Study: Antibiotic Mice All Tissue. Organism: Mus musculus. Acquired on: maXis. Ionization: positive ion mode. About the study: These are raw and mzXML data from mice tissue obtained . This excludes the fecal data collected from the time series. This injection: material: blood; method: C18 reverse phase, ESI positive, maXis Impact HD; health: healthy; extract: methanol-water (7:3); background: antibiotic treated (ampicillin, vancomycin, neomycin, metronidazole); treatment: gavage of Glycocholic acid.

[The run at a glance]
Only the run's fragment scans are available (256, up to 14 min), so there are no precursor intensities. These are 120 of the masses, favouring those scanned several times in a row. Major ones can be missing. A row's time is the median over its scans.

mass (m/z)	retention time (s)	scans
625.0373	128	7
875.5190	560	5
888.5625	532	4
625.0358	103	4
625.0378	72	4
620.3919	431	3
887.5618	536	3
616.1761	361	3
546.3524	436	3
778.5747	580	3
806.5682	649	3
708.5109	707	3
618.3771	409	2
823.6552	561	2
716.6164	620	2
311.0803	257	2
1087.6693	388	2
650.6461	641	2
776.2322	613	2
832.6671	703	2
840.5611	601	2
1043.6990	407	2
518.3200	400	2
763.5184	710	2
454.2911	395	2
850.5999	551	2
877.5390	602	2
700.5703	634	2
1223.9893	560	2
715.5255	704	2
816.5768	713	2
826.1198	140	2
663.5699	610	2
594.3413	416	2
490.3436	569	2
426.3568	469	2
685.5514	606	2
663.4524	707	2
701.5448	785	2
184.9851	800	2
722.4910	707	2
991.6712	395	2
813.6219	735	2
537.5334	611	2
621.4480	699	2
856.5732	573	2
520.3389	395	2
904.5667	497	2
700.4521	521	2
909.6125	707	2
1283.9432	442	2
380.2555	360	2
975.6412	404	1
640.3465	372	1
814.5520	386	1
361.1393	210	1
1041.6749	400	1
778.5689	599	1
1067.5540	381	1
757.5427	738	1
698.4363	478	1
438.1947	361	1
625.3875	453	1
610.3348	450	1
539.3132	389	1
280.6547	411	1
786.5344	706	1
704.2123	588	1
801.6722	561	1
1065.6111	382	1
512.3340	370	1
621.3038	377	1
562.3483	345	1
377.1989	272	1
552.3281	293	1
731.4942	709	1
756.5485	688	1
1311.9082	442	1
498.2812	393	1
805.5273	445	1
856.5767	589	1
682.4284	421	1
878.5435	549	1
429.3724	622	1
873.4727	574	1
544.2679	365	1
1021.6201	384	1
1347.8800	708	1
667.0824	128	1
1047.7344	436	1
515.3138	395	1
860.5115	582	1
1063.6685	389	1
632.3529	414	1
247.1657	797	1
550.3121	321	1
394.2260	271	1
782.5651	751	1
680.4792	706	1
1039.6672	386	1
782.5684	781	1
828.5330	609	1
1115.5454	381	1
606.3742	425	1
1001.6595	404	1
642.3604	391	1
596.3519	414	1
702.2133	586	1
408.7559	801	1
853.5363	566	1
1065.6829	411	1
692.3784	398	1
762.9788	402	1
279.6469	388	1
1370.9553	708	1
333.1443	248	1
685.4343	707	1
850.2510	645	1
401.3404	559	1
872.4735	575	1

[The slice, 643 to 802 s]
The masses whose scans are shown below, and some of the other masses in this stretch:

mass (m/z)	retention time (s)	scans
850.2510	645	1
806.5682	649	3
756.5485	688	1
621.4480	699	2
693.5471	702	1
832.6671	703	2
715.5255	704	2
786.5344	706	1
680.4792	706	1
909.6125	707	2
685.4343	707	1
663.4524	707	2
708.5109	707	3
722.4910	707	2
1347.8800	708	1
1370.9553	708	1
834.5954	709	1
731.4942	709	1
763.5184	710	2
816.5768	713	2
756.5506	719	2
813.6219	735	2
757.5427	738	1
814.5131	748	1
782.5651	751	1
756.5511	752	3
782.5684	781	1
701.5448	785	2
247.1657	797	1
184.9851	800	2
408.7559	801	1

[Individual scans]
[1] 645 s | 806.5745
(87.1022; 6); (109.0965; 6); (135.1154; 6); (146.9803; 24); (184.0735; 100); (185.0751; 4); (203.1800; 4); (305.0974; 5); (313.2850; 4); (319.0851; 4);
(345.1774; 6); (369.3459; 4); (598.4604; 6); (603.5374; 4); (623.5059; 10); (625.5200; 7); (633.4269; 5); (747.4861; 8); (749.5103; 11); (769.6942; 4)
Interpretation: Likely formula C46H80NO8P ([M+H]+, ion C46H81NO8P+). Likely class: Glycerophospholipids.
Fragment ions:
135.1154: C10H15+
203.1800: C15H23+
305.0974: C23H13O+
598.4604: C34H65NO5P+
633.4269: C37H62O6P+ (C9H19NO2 lost)
749.5103: C43H74O8P+ (C3H7N lost)

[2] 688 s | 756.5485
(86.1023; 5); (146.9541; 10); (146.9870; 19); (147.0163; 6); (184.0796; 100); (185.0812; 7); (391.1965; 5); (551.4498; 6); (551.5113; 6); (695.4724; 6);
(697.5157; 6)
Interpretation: Ion formula probably C40H80NNaO8P+.

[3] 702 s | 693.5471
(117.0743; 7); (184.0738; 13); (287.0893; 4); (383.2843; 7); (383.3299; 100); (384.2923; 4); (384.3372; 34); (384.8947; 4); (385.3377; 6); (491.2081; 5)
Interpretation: Unassigned.

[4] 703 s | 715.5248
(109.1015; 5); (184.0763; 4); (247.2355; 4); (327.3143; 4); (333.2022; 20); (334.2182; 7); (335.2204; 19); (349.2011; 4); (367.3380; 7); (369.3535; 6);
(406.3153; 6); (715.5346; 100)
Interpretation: Low-mass fragments fit 109.1015 C8H13+. Tentative formulas, best first: C42H71N2O7+, score 0.09.

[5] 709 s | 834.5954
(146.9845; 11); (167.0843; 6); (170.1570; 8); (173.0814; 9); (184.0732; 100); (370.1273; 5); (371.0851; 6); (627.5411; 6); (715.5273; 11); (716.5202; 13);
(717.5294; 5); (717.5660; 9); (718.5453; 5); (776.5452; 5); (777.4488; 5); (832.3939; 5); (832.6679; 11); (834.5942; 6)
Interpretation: Likely the lipid PC 40:6 (C48H84NO8P, [M+H]+).
Fragment ions:
146.9845: C4H4O4P+
167.0843: C13H11+
173.0814: C8H13O4+
834.5942: precursor

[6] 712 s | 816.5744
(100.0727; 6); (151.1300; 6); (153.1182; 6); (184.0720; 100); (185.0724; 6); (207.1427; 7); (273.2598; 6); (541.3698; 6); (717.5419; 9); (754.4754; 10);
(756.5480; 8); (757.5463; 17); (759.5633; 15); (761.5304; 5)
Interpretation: Likely the lipid PC 36:3;O2 (C44H82NO10P, [M+H]+).
Fragment ions:
717.5419: C40H78O8P+ (C4H5NO2 lost)
756.5480: C42H79NO8P+ (C2H4O2 lost)
761.5304: C41H78O10P+ (C3H5N lost)

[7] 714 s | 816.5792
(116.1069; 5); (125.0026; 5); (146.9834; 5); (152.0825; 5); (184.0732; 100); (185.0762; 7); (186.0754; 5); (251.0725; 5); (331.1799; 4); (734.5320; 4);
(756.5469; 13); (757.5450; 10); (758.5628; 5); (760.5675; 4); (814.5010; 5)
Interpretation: A weak lead: PC 36:3;O2, C44H82NO10P, [M+H]+. A better scan would help confirm this.
Fragment ions:
116.1069: C6H14NO+
146.9834: C4H4O4P+
734.5320: C39H77NO9P+ (C5H6O lost)
756.5469: C42H79NO8P+ (C2H4O2 lost)
758.5628: C42H81NO8P+ (C2H2O2 lost)

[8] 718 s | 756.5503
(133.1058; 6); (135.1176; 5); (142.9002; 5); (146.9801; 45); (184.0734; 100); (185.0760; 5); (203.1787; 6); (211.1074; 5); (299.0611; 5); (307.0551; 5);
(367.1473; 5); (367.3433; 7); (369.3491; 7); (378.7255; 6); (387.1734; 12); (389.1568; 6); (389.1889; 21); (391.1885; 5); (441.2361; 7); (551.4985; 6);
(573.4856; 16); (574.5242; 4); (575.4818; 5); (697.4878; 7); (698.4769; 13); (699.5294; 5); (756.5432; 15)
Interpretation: Ion formula probably C40H80NNaO8P+. Likely class: Glycerophospholipids.
Fragment ions:
135.1176: C10H15+
203.1787: C15H23+
441.2361: C21H39NaO6P+
698.4769: C36H70NNaO8P+ (C4H10 lost)
756.5432: precursor

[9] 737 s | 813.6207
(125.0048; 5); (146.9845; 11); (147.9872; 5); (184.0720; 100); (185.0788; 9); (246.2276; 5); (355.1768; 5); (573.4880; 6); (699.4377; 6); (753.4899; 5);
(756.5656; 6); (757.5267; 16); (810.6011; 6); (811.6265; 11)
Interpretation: Likely the lipid PC 38:3 (C46H86NO8P, [M+H]+). The selected precursor is its M+1 isotope peak.

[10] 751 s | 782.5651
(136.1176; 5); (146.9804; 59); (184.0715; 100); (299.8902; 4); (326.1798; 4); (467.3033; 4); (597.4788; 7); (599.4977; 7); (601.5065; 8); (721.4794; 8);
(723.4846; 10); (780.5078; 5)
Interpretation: Ion formula probably C42H82NNaO8P+.
Fragment ions:
146.9804: C2H5NaO4P+

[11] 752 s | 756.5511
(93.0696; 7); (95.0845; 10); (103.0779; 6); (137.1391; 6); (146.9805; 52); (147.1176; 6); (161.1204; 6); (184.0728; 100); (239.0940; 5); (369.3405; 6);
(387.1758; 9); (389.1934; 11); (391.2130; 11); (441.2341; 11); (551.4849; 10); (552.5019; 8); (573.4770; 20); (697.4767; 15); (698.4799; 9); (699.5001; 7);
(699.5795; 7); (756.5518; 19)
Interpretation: Likely formula C42H78NO8P ([M+H]+, ion C42H79NO8P+).
Fragment ions:
93.0696: C7H9+
95.0845: C7H11+
147.1176: C11H15+
697.4767: C39H70O8P+ (C3H9N lost)
756.5518: precursor

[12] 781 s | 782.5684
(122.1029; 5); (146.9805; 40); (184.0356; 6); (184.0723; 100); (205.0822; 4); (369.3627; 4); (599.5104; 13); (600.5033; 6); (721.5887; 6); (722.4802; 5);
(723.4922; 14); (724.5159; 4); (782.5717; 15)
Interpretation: Ion formula C42H82NNaO8P+; adduct and structure open. Likely class: Glycerophospholipids.
Fragment ions:
146.9805: C2H5NaO4P+
205.0822: C10H14NaO3+
723.4922: C39H73NaO8P+ (C3H9N lost)
782.5717: precursor

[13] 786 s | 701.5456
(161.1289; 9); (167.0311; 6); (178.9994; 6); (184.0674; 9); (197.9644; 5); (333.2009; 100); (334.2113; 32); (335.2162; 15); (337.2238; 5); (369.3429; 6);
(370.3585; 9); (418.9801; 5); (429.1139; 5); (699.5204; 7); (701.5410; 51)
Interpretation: Likely formula C45H74O4 ([M+Na]+, ion C45H74NaO4+). A better scan would help confirm this.
Fragment ions:
167.0311: C6H8NaO4+
333.2009: C18H30NaO4+
701.5410: precursor

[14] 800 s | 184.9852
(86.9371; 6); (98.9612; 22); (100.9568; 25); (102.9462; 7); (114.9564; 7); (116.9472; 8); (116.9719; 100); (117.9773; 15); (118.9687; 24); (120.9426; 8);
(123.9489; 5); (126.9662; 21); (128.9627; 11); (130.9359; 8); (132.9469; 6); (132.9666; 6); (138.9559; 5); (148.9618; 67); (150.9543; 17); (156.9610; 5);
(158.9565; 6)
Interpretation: Reads as inorganic or metal-containing ion.

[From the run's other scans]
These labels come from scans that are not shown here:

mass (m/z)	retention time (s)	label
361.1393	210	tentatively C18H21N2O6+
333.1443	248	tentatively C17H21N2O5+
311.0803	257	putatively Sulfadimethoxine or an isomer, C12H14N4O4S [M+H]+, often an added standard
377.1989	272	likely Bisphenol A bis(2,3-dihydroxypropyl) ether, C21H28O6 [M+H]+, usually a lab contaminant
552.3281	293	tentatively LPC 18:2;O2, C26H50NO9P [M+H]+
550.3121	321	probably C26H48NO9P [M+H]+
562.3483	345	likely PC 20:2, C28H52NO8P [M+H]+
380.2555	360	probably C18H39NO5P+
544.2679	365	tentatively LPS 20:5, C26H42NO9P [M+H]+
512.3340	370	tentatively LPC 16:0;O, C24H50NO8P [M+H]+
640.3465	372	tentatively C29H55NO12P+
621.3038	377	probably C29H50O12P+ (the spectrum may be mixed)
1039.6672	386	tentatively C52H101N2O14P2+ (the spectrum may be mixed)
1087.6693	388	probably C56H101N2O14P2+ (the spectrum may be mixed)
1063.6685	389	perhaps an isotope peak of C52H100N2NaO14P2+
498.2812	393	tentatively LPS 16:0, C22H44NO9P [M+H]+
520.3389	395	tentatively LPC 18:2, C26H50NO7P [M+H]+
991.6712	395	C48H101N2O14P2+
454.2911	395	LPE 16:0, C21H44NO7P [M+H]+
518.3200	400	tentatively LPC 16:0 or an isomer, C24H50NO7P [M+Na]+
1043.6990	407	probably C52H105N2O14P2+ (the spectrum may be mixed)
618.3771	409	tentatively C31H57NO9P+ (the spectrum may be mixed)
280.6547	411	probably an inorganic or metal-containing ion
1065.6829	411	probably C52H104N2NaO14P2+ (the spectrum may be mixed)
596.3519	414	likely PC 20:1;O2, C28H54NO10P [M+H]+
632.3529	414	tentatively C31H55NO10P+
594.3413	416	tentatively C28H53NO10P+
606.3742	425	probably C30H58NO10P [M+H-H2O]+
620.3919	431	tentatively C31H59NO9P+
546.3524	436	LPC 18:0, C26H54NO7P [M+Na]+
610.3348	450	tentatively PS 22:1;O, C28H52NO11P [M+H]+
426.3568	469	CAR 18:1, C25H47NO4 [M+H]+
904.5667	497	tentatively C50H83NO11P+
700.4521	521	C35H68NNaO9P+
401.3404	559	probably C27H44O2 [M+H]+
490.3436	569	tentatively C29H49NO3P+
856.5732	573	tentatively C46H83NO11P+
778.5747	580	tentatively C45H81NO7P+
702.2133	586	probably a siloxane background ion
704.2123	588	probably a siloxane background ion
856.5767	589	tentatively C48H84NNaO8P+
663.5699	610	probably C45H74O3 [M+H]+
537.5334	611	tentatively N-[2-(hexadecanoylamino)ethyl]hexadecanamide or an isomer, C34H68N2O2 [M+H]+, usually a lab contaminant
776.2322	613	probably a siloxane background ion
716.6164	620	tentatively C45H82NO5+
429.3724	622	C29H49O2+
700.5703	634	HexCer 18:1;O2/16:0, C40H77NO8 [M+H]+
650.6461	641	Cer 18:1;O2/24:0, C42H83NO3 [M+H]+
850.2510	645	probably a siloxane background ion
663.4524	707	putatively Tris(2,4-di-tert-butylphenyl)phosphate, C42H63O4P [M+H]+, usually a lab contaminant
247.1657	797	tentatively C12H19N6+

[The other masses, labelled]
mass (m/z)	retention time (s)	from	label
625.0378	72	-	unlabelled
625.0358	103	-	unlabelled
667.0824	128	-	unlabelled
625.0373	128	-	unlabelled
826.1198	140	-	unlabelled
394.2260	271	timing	probably [M+NH4]+ of the molecule that gives 377.1989 (likely Bisphenol A bis(2,3-dihydroxypropyl) ether), usually a lab contaminant
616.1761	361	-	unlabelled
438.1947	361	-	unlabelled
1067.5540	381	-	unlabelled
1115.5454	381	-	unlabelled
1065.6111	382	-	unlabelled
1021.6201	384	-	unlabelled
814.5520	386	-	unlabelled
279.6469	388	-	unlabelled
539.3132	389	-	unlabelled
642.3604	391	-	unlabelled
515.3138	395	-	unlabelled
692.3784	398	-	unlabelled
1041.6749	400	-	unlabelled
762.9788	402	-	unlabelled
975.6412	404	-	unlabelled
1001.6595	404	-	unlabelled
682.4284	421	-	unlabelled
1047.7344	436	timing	probably [2M+H]+ of the molecule that gives 546.3524 (LPC 18:0)
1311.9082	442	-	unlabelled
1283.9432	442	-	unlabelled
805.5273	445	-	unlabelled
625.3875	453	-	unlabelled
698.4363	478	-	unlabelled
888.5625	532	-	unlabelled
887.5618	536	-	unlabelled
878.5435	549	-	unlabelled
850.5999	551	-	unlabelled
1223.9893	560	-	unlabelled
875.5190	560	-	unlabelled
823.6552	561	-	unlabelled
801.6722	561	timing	probably [2M+H]+ of the molecule that gives 401.3404 (C27H44O2)
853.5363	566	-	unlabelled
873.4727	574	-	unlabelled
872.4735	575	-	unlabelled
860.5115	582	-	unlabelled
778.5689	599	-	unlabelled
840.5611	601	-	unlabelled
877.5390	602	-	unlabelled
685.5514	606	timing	probably [M+Na]+ of the molecule that gives 663.5699 (C45H74O3)
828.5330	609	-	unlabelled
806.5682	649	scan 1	probably C46H80NO8P [M+H]+
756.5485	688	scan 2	tentatively C40H80NNaO8P+
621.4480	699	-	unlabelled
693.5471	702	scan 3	unlabelled
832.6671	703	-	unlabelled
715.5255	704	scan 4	unlabelled
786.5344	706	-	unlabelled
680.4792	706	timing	probably [M+NH4]+ of the molecule that gives 663.4524 (putatively Tris(2,4-di-tert-butylphenyl)phosphate), usually a lab contaminant
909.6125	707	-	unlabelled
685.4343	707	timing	probably [M+Na]+ of the molecule that gives 663.4524 (putatively Tris(2,4-di-tert-butylphenyl)phosphate), usually a lab contaminant
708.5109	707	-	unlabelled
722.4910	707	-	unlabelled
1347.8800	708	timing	probably [2M+Na]+ of the molecule that gives 663.4524 (putatively Tris(2,4-di-tert-butylphenyl)phosphate), usually a lab contaminant
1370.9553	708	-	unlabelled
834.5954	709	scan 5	likely PC 40:6, C48H84NO8P [M+H]+
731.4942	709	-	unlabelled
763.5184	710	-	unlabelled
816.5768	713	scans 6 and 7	likely PC 36:3;O2, C44H82NO10P [M+H]+
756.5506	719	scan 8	tentatively C40H80NNaO8P+
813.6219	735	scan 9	perhaps an isotope peak of C46H87NO8P+
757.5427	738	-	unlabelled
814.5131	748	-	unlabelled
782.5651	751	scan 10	tentatively C42H82NNaO8P+
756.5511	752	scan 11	probably C42H78NO8P [M+H]+
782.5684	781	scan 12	C42H82NNaO8P+
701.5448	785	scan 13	probably C45H74O4 [M+Na]+
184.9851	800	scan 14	probably an inorganic or metal-containing ion
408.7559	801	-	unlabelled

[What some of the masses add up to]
- At 272 s, 2 masses probably come from one molecule, likely Bisphenol A bis(2,3-dihydroxypropyl) ether (C21H28O6), usually a lab contaminant: 377.1989 [M+H]+ and 394.2260 [M+NH4]+.
- At 436 s, 2 masses probably come from one molecule, LPC 18:0 (C26H54NO7P): 546.3524 [M+Na]+ and 1047.7344 [2M+H]+.
- At 559 s, 2 masses probably come from one molecule, C27H44O2: 401.3404 [M+H]+ and 801.6722 [2M+H]+.
- At 610 s, 2 masses probably come from one molecule, C45H74O3: 663.5699 [M+H]+ and 685.5514 [M+Na]+.
- At 707 s, 4 masses probably come from one molecule, putatively Tris(2,4-di-tert-butylphenyl)phosphate (C42H63O4P), usually a lab contaminant: 663.4524 [M+H]+, 685.4343 [M+Na]+, 680.4792 [M+NH4]+ and 1347.8800 [2M+Na]+.